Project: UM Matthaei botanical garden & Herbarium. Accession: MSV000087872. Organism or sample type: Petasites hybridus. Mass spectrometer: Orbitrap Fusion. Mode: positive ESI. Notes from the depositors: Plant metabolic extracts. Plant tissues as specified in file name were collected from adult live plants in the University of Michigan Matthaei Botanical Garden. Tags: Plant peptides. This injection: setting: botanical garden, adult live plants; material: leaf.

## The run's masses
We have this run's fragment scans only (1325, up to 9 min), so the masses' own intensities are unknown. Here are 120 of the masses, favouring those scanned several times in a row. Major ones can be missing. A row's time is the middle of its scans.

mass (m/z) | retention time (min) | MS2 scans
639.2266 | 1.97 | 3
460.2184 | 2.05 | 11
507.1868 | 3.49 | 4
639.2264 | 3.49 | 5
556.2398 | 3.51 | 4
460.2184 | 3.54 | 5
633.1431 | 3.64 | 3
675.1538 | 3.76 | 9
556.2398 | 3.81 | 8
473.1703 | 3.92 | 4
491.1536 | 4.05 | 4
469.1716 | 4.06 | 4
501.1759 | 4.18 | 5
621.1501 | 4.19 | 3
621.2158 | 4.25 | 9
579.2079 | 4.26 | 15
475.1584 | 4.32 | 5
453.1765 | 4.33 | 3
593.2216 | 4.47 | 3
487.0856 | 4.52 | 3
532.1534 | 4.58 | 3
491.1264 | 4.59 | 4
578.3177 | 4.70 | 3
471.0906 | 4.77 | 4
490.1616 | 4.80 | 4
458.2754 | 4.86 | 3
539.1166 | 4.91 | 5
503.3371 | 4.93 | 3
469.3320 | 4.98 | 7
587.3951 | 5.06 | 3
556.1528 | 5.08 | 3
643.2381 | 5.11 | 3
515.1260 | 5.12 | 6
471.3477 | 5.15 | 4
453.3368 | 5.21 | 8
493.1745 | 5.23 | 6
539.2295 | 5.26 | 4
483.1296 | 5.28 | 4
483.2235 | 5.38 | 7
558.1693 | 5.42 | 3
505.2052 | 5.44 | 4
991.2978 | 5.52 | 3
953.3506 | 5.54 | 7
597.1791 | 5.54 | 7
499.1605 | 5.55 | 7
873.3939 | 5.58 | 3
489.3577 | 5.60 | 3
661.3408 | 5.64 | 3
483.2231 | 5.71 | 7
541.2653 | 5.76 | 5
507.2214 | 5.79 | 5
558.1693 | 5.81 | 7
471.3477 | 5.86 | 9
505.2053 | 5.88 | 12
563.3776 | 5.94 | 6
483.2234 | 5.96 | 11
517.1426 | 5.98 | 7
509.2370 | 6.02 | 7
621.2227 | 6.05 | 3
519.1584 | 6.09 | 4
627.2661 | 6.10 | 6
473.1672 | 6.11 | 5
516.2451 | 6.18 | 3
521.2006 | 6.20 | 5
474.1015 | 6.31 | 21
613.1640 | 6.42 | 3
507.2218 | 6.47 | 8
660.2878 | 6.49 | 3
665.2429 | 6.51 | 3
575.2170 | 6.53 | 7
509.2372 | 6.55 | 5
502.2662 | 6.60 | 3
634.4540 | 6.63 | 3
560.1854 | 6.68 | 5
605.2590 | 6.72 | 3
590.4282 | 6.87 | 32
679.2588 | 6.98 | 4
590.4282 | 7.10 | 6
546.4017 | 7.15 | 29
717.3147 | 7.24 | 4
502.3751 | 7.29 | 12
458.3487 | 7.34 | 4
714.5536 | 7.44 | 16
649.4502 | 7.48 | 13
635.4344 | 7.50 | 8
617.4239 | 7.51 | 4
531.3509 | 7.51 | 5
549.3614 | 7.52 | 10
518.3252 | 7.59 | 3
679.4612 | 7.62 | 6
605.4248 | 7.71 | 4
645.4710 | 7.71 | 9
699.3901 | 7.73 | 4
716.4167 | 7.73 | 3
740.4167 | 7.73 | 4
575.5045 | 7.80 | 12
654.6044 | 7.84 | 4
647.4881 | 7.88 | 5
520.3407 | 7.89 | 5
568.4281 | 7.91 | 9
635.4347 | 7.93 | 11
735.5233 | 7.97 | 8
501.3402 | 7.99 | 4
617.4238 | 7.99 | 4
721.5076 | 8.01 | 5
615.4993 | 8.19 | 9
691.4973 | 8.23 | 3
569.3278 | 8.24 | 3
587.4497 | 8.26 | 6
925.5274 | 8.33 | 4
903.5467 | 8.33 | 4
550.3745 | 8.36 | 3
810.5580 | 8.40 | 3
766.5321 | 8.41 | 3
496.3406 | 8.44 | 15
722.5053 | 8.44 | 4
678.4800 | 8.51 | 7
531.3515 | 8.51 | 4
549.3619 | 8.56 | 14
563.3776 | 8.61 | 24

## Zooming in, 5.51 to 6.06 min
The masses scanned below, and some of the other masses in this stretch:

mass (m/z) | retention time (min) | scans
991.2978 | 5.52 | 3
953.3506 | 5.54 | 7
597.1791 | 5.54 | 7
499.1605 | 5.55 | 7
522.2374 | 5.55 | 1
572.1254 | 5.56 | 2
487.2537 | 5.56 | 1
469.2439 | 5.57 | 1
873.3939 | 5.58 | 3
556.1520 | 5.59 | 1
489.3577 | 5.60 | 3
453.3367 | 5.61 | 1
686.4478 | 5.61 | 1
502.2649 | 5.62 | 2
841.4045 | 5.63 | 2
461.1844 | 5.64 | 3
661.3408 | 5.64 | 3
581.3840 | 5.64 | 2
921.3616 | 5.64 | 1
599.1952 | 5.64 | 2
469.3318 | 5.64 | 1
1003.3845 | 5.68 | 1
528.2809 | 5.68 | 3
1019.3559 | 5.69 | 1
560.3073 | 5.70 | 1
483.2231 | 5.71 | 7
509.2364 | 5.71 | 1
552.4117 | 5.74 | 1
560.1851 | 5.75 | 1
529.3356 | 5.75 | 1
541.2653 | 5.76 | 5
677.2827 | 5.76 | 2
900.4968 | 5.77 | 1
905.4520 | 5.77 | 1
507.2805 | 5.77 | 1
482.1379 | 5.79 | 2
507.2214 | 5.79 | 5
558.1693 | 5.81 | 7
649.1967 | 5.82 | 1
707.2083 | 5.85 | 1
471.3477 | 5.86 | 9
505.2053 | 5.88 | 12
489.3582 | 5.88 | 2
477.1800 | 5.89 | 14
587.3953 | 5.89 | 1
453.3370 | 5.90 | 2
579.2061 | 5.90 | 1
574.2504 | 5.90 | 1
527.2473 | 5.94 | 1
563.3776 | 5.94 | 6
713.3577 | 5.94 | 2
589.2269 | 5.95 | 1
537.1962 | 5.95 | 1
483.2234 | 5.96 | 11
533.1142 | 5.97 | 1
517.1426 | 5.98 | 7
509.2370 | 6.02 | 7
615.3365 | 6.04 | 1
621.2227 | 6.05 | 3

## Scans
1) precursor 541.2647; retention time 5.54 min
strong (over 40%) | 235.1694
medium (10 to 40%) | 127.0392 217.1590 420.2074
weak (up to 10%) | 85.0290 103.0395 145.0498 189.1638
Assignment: Neutral losses: C12H20O10 to 217.1590. Likely formula C27H40O11 ([M+H]+, ion C27H41O11+). Estimated probability 0.86. Class: Saccharolipids.

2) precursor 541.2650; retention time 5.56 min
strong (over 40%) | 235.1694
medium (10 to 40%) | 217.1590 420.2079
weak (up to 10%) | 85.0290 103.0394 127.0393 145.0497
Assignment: Neutral losses: C12H20O10 to 217.1590. Fragment formulas: 235.1694 C15H23O2+, 217.1590 C15H21O+, 145.0497 C6H9O4+, 127.0393 C6H7O3+, 103.0394 C4H7O3+, 85.0290 C4H5O2+. Likely formula C27H40O11 ([M+H]+, ion C27H41O11+). Estimated probability 0.86.

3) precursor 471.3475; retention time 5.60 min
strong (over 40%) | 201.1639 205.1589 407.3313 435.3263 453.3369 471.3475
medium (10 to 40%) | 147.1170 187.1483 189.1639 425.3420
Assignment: The ion is C30H47O4+. Estimated probability 1.00.

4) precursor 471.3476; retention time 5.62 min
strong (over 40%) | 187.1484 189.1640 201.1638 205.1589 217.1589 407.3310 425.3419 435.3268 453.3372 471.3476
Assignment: Assigned product ions: 453.3372 C30H45O3+, 435.3268 C30H43O2+, 407.3310 C29H43O+, 217.1589 C15H21O+, 205.1589 C14H21O+, 201.1638 C15H21+. The ion is C30H47O4+. Estimated probability 1.00.

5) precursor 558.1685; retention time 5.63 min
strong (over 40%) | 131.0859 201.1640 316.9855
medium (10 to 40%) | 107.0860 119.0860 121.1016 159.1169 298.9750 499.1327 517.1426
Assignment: Formula candidates: C20H32NO17+, score 0.50. Assuming C20H32NO17+: assigned ions: 517.1426 C18H29O17+, 201.1640 C15H21+, 131.0859 C10H11+, 107.0860 C8H11+. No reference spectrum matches.

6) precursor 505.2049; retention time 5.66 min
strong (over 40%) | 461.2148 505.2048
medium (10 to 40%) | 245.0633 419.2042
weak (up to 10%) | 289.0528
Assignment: Assigned ions: 461.2148 C23H34NaO8+, 419.2042 C21H32NaO7+. Likely formula C24H34O10 ([M+Na]+, ion C24H34NaO10+). Estimated probability 0.95.

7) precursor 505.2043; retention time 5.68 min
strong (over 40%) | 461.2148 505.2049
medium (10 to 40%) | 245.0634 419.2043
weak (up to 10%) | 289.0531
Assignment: Likely formula C24H34O10 ([M+Na]+, ion C24H34NaO10+). Estimated probability 0.96.

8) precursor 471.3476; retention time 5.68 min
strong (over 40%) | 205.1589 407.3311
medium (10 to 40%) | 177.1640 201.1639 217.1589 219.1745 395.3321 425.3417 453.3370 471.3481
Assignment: Peaks explained: 453.3370 C30H45O3+, 425.3417 C29H45O2+, 407.3311 C29H43O+, 217.1589 C15H21O+, 205.1589 C14H21O+, 201.1639 C15H21+. The ion is C30H47O4+. Estimated probability 1.00.

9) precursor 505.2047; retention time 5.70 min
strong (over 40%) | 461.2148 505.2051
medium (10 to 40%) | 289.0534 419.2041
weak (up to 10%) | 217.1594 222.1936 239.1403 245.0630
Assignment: Likely formula C24H34O10 ([M+Na]+, ion C24H34NaO10+). Estimated probability 0.94.

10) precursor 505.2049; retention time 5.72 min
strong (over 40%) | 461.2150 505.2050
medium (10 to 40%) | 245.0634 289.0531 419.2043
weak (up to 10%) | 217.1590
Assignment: Assigned product ions: 461.2150 C23H34NaO8+, 419.2043 C21H32NaO7+, 289.0531 C9H14NaO9+, 245.0634 C8H14NaO7+, 217.1590 C15H21O+. Likely formula C24H34O10 ([M+Na]+, ion C24H34NaO10+). Estimated probability 0.94. Class: Prenol lipids.

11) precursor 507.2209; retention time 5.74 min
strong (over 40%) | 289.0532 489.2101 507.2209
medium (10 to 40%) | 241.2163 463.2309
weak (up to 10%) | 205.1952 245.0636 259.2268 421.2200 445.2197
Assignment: Assigned ions: 489.2101 C24H34NaO9+, 289.0532 C9H14NaO9+, 241.2163 C15H29O2+. Likely formula C24H36O10 ([M+Na]+, ion C24H36NaO10+). Estimated probability 0.97.

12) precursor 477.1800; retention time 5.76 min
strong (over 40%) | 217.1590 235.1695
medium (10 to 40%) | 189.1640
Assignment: Best ion formula, uncertain: C21H33O10S+. Estimated probability 0.75.

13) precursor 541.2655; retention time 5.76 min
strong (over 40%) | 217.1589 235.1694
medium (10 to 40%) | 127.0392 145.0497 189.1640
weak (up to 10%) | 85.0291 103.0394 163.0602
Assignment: The ion is C27H41O11+. Estimated probability 1.00.

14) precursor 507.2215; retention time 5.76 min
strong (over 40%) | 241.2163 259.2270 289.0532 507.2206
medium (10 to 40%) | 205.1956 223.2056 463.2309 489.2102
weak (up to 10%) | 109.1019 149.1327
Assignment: Likely formula C24H36O10 ([M+Na]+, ion C24H36NaO10+). Estimated probability 0.98.

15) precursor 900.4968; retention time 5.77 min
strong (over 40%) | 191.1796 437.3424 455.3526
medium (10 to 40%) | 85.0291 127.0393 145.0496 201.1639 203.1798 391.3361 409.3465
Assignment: Likely formula C45H70O17 ([M+NH4]+, ion C45H74NO17+). Estimated probability 0.97.

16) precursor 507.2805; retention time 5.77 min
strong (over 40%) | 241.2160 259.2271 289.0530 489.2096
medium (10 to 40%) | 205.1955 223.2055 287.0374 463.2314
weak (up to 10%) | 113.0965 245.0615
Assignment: By mass alone: 113.0965 C7H13O+. Formula: undetermined. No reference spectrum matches.

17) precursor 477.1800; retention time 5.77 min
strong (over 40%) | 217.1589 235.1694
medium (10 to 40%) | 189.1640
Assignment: Best ion formula, uncertain: C21H33O10S+. Estimated probability 0.75.

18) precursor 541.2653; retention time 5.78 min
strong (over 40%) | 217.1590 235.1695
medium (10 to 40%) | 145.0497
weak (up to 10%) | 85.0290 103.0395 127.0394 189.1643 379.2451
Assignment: Neutral losses: C12H20O10 to 217.1590. Likely formula C27H40O11 ([M+H]+, ion C27H41O11+). Estimated probability 0.87. Class: Saccharolipids.

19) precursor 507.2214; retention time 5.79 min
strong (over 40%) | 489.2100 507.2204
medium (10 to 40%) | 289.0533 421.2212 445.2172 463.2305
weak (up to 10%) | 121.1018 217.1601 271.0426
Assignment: Neutral losses: H2O to 489.2100, CO2 to 463.2305, C3H2O3 to 421.2212. Fragment formulas: 489.2100 C24H34NaO9+, 463.2305 C23H36NaO8+, 289.0533 C9H14NaO9+. Likely formula C24H36O10 ([M+Na]+, ion C24H36NaO10+). Estimated probability 0.75.

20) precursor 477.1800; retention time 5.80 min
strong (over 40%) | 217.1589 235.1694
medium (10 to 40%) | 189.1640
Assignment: Best ion formula, uncertain: C21H33O10S+. Estimated probability 0.75.

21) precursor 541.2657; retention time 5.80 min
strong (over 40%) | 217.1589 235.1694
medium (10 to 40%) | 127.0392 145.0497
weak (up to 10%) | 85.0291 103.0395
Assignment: The ion is C27H41O11+. Estimated probability 1.00. Class: Saccharolipids.

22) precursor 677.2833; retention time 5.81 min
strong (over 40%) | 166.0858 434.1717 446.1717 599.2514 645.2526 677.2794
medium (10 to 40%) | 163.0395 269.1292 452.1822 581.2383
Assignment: Assigned product ions: 599.2514 C33H35N4O7+, 446.1717 C25H24N3O5+, 434.1717 C24H24N3O5+. Best ion formula, uncertain: C35H41N4O10+. Estimated probability 0.57.

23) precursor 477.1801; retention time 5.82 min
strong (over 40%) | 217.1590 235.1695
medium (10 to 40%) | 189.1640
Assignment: Assigned ions: 235.1695 C15H23O2+, 217.1590 C15H21O+, 189.1640 C14H21+. Best ion formula, uncertain: C21H33O10S+. Estimated probability 0.75.

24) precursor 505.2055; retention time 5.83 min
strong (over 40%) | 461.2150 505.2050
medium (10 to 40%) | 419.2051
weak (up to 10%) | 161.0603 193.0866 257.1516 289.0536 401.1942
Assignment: Likely formula C24H34O10 ([M+Na]+, ion C24H34NaO10+). Estimated probability 0.95.

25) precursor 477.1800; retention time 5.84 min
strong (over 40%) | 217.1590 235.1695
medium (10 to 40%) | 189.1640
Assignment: Best ion formula, uncertain: C21H33O10S+. Estimated probability 0.75.

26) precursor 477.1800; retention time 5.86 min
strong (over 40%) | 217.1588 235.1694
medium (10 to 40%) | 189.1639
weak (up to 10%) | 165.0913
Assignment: Best ion formula, uncertain: C21H33O10S+. Estimated probability 0.75.

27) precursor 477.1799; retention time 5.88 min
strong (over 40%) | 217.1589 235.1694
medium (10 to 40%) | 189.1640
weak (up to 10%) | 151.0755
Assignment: Fragment formulas: 235.1694 C15H23O2+, 217.1589 C15H21O+. Best ion formula, uncertain: C21H33O10S+. Estimated probability 0.75.

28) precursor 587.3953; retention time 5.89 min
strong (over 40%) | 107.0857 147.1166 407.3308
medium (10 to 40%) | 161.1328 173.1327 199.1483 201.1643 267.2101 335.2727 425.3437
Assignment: The ion is C35H55O7+. Estimated probability 1.00.

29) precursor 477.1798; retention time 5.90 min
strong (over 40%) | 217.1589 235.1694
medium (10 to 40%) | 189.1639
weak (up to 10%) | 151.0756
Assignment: Best ion formula, uncertain: C21H33O10S+. Estimated probability 0.75.

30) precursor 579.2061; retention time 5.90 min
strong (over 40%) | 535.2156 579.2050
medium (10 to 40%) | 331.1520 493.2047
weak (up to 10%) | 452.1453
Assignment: Fragments: 535.2156 C25H36NaO11+, 493.2047 C23H34NaO10+. Likely formula C26H36O13 ([M+Na]+, ion C26H36NaO13+). Estimated probability 0.98.

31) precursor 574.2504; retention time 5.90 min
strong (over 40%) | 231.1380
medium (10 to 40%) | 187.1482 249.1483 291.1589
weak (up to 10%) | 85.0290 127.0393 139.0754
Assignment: Appears at about the same time as scan 30, and together they fit one molecule, C26H36O13, as [M+Na]+ there and [M+NH4]+ here. The ion is then C26H40NO13+.

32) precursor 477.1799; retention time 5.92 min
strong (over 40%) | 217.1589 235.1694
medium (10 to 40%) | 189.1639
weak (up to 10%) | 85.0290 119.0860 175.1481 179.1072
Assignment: Peaks explained: 235.1694 C15H23O2+, 217.1589 C15H21O+. Likely formula C21H32O10S ([M+H]+, ion C21H33O10S+). Estimated probability 0.73.

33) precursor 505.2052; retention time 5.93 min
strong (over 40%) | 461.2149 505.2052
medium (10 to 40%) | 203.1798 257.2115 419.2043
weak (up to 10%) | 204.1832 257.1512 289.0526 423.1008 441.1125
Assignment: Neutral losses: CO2 to 461.2149, C3H2O3 to 419.2043. Fragments: 461.2149 C23H34NaO8+, 419.2043 C21H32NaO7+, 289.0526 C9H14NaO9+, 257.2115 C15H29O3+, 257.1512 C15H22NaO2+, 203.1798 C15H23+. Likely formula C24H34O10 ([M+Na]+, ion C24H34NaO10+). Estimated probability 0.88. Class: Prenol lipids.

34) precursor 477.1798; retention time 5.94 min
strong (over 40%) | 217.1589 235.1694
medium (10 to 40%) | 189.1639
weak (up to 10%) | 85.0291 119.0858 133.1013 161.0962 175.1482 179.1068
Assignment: Best ion formula, uncertain: C21H33O10S+. Estimated probability 0.75.

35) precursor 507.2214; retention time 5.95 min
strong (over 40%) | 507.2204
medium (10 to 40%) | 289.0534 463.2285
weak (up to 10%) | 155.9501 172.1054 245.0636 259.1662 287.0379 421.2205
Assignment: Fragments: 421.2205 C21H34NaO7+, 289.0534 C9H14NaO9+, 287.0379 C9H12NaO9+, 245.0636 C8H14NaO7+. Likely formula C24H36O10 ([M+Na]+, ion C24H36NaO10+). Estimated probability 0.97.

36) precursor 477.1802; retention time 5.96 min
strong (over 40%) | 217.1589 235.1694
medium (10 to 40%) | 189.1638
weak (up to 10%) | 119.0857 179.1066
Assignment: Assigned product ions: 235.1694 C15H23O2+, 217.1589 C15H21O+, 189.1638 C14H21+. Best ion formula, uncertain: C21H33O10S+. Estimated probability 0.75.

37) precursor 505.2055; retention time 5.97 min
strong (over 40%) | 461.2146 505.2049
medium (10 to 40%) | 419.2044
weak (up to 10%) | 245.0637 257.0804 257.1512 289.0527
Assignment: Likely formula C24H34O10 ([M+Na]+, ion C24H34NaO10+). Estimated probability 0.95.

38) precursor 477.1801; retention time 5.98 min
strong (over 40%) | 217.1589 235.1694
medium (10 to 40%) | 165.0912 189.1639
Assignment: Fragments: 235.1694 C15H23O2+, 217.1589 C15H21O+, 165.0912 C10H13O2+. Best ion formula, uncertain: C21H33O10S+. Estimated probability 0.75.

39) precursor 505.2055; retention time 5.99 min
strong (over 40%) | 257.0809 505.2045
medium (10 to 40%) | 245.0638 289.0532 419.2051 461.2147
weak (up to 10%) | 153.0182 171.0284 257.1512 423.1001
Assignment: Neutral losses: CO2 to 461.2147, C3H2O3 to 419.2051. Likely formula C24H34O10 ([M+Na]+, ion C24H34NaO10+). Estimated probability 0.90.

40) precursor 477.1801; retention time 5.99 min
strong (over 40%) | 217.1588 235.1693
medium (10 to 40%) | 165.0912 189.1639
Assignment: Assigned ions: 235.1693 C15H23O2+, 217.1588 C15H21O+, 189.1639 C14H21+, 165.0912 C10H13O2+. Best ion formula, uncertain: C21H33O10S+. Estimated probability 0.75.

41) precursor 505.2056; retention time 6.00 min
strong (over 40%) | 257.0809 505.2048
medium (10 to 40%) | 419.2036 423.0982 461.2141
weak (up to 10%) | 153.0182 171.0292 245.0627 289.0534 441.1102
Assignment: Fragment formulas: 461.2141 C23H34NaO8+, 257.0809 C15H13O4+. Likely formula C24H34O10 ([M+Na]+, ion C24H34NaO10+). Estimated probability 0.89.

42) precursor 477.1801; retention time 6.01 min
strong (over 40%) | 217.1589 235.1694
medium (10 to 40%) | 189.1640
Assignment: Best ion formula, uncertain: C21H33O10S+. Estimated probability 0.75.

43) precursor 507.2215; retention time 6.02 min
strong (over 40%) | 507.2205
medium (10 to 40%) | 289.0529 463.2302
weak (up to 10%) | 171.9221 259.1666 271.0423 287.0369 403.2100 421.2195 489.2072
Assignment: Likely formula C24H36O10 ([M+Na]+, ion C24H36NaO10+). Estimated probability 0.97.

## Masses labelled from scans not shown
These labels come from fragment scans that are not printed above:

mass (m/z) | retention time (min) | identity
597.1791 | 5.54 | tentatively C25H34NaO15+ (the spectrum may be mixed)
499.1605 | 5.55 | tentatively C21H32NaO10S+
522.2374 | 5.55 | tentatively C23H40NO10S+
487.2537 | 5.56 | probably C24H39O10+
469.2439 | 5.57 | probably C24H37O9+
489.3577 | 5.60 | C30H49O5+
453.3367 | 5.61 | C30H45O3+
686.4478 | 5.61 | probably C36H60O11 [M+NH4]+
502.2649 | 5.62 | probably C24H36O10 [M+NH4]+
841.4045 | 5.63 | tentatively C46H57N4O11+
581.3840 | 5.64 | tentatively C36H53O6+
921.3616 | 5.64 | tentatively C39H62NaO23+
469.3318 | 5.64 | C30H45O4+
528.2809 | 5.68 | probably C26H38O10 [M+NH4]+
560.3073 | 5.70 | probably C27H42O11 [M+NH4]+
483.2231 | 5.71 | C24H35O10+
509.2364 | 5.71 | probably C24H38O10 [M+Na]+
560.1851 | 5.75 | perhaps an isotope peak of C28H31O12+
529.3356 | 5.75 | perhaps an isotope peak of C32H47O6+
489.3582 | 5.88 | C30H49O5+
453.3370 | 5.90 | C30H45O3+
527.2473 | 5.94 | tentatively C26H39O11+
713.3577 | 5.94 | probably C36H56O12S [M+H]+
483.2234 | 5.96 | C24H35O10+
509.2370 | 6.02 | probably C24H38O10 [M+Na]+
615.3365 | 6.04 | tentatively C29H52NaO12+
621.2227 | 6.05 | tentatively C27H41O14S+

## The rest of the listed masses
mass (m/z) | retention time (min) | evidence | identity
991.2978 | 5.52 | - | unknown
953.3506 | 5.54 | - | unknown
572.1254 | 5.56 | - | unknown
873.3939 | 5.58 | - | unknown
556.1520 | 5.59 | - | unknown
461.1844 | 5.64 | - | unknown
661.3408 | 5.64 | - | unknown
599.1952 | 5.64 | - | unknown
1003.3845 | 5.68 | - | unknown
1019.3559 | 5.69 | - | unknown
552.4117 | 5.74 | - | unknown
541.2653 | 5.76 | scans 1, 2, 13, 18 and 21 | probably C27H40O11 [M+H]+
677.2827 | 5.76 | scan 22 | tentatively C35H41N4O10+
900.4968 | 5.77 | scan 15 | probably C45H70O17 [M+NH4]+
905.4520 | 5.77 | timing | probably [M+Na]+ of the molecule that gives 900.4968 (C45H70O17)
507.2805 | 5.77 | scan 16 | unknown
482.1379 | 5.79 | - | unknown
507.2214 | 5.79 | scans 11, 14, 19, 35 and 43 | probably C24H36O10 [M+Na]+
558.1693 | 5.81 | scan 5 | unknown
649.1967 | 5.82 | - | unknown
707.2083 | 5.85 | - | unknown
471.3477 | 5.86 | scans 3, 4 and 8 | C30H47O4+
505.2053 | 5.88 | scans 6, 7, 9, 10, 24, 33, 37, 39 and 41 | probably C24H34O10 [M+Na]+
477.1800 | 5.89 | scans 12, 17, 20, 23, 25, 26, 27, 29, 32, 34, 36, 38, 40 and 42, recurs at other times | probably C21H32O10S [M+H]+ (perhaps background, or a peak's tail)
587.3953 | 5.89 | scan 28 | C35H55O7+
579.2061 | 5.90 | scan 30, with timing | probably [M+Na]+ of the molecule that gives 574.2504 (C26H36O13)
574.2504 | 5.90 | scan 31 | probably C26H36O13 [M+NH4]+
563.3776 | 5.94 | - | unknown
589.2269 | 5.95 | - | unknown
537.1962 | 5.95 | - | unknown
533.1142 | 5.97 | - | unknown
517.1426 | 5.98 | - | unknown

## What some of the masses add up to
- At 5.77 min, 2 masses probably come from one molecule, C45H70O17: 900.4968 [M+NH4]+ and 905.4520 [M+Na]+.
- At 5.90 min, 2 masses probably come from one molecule, C26H36O13: 574.2504 [M+NH4]+ and 579.2061 [M+Na]+.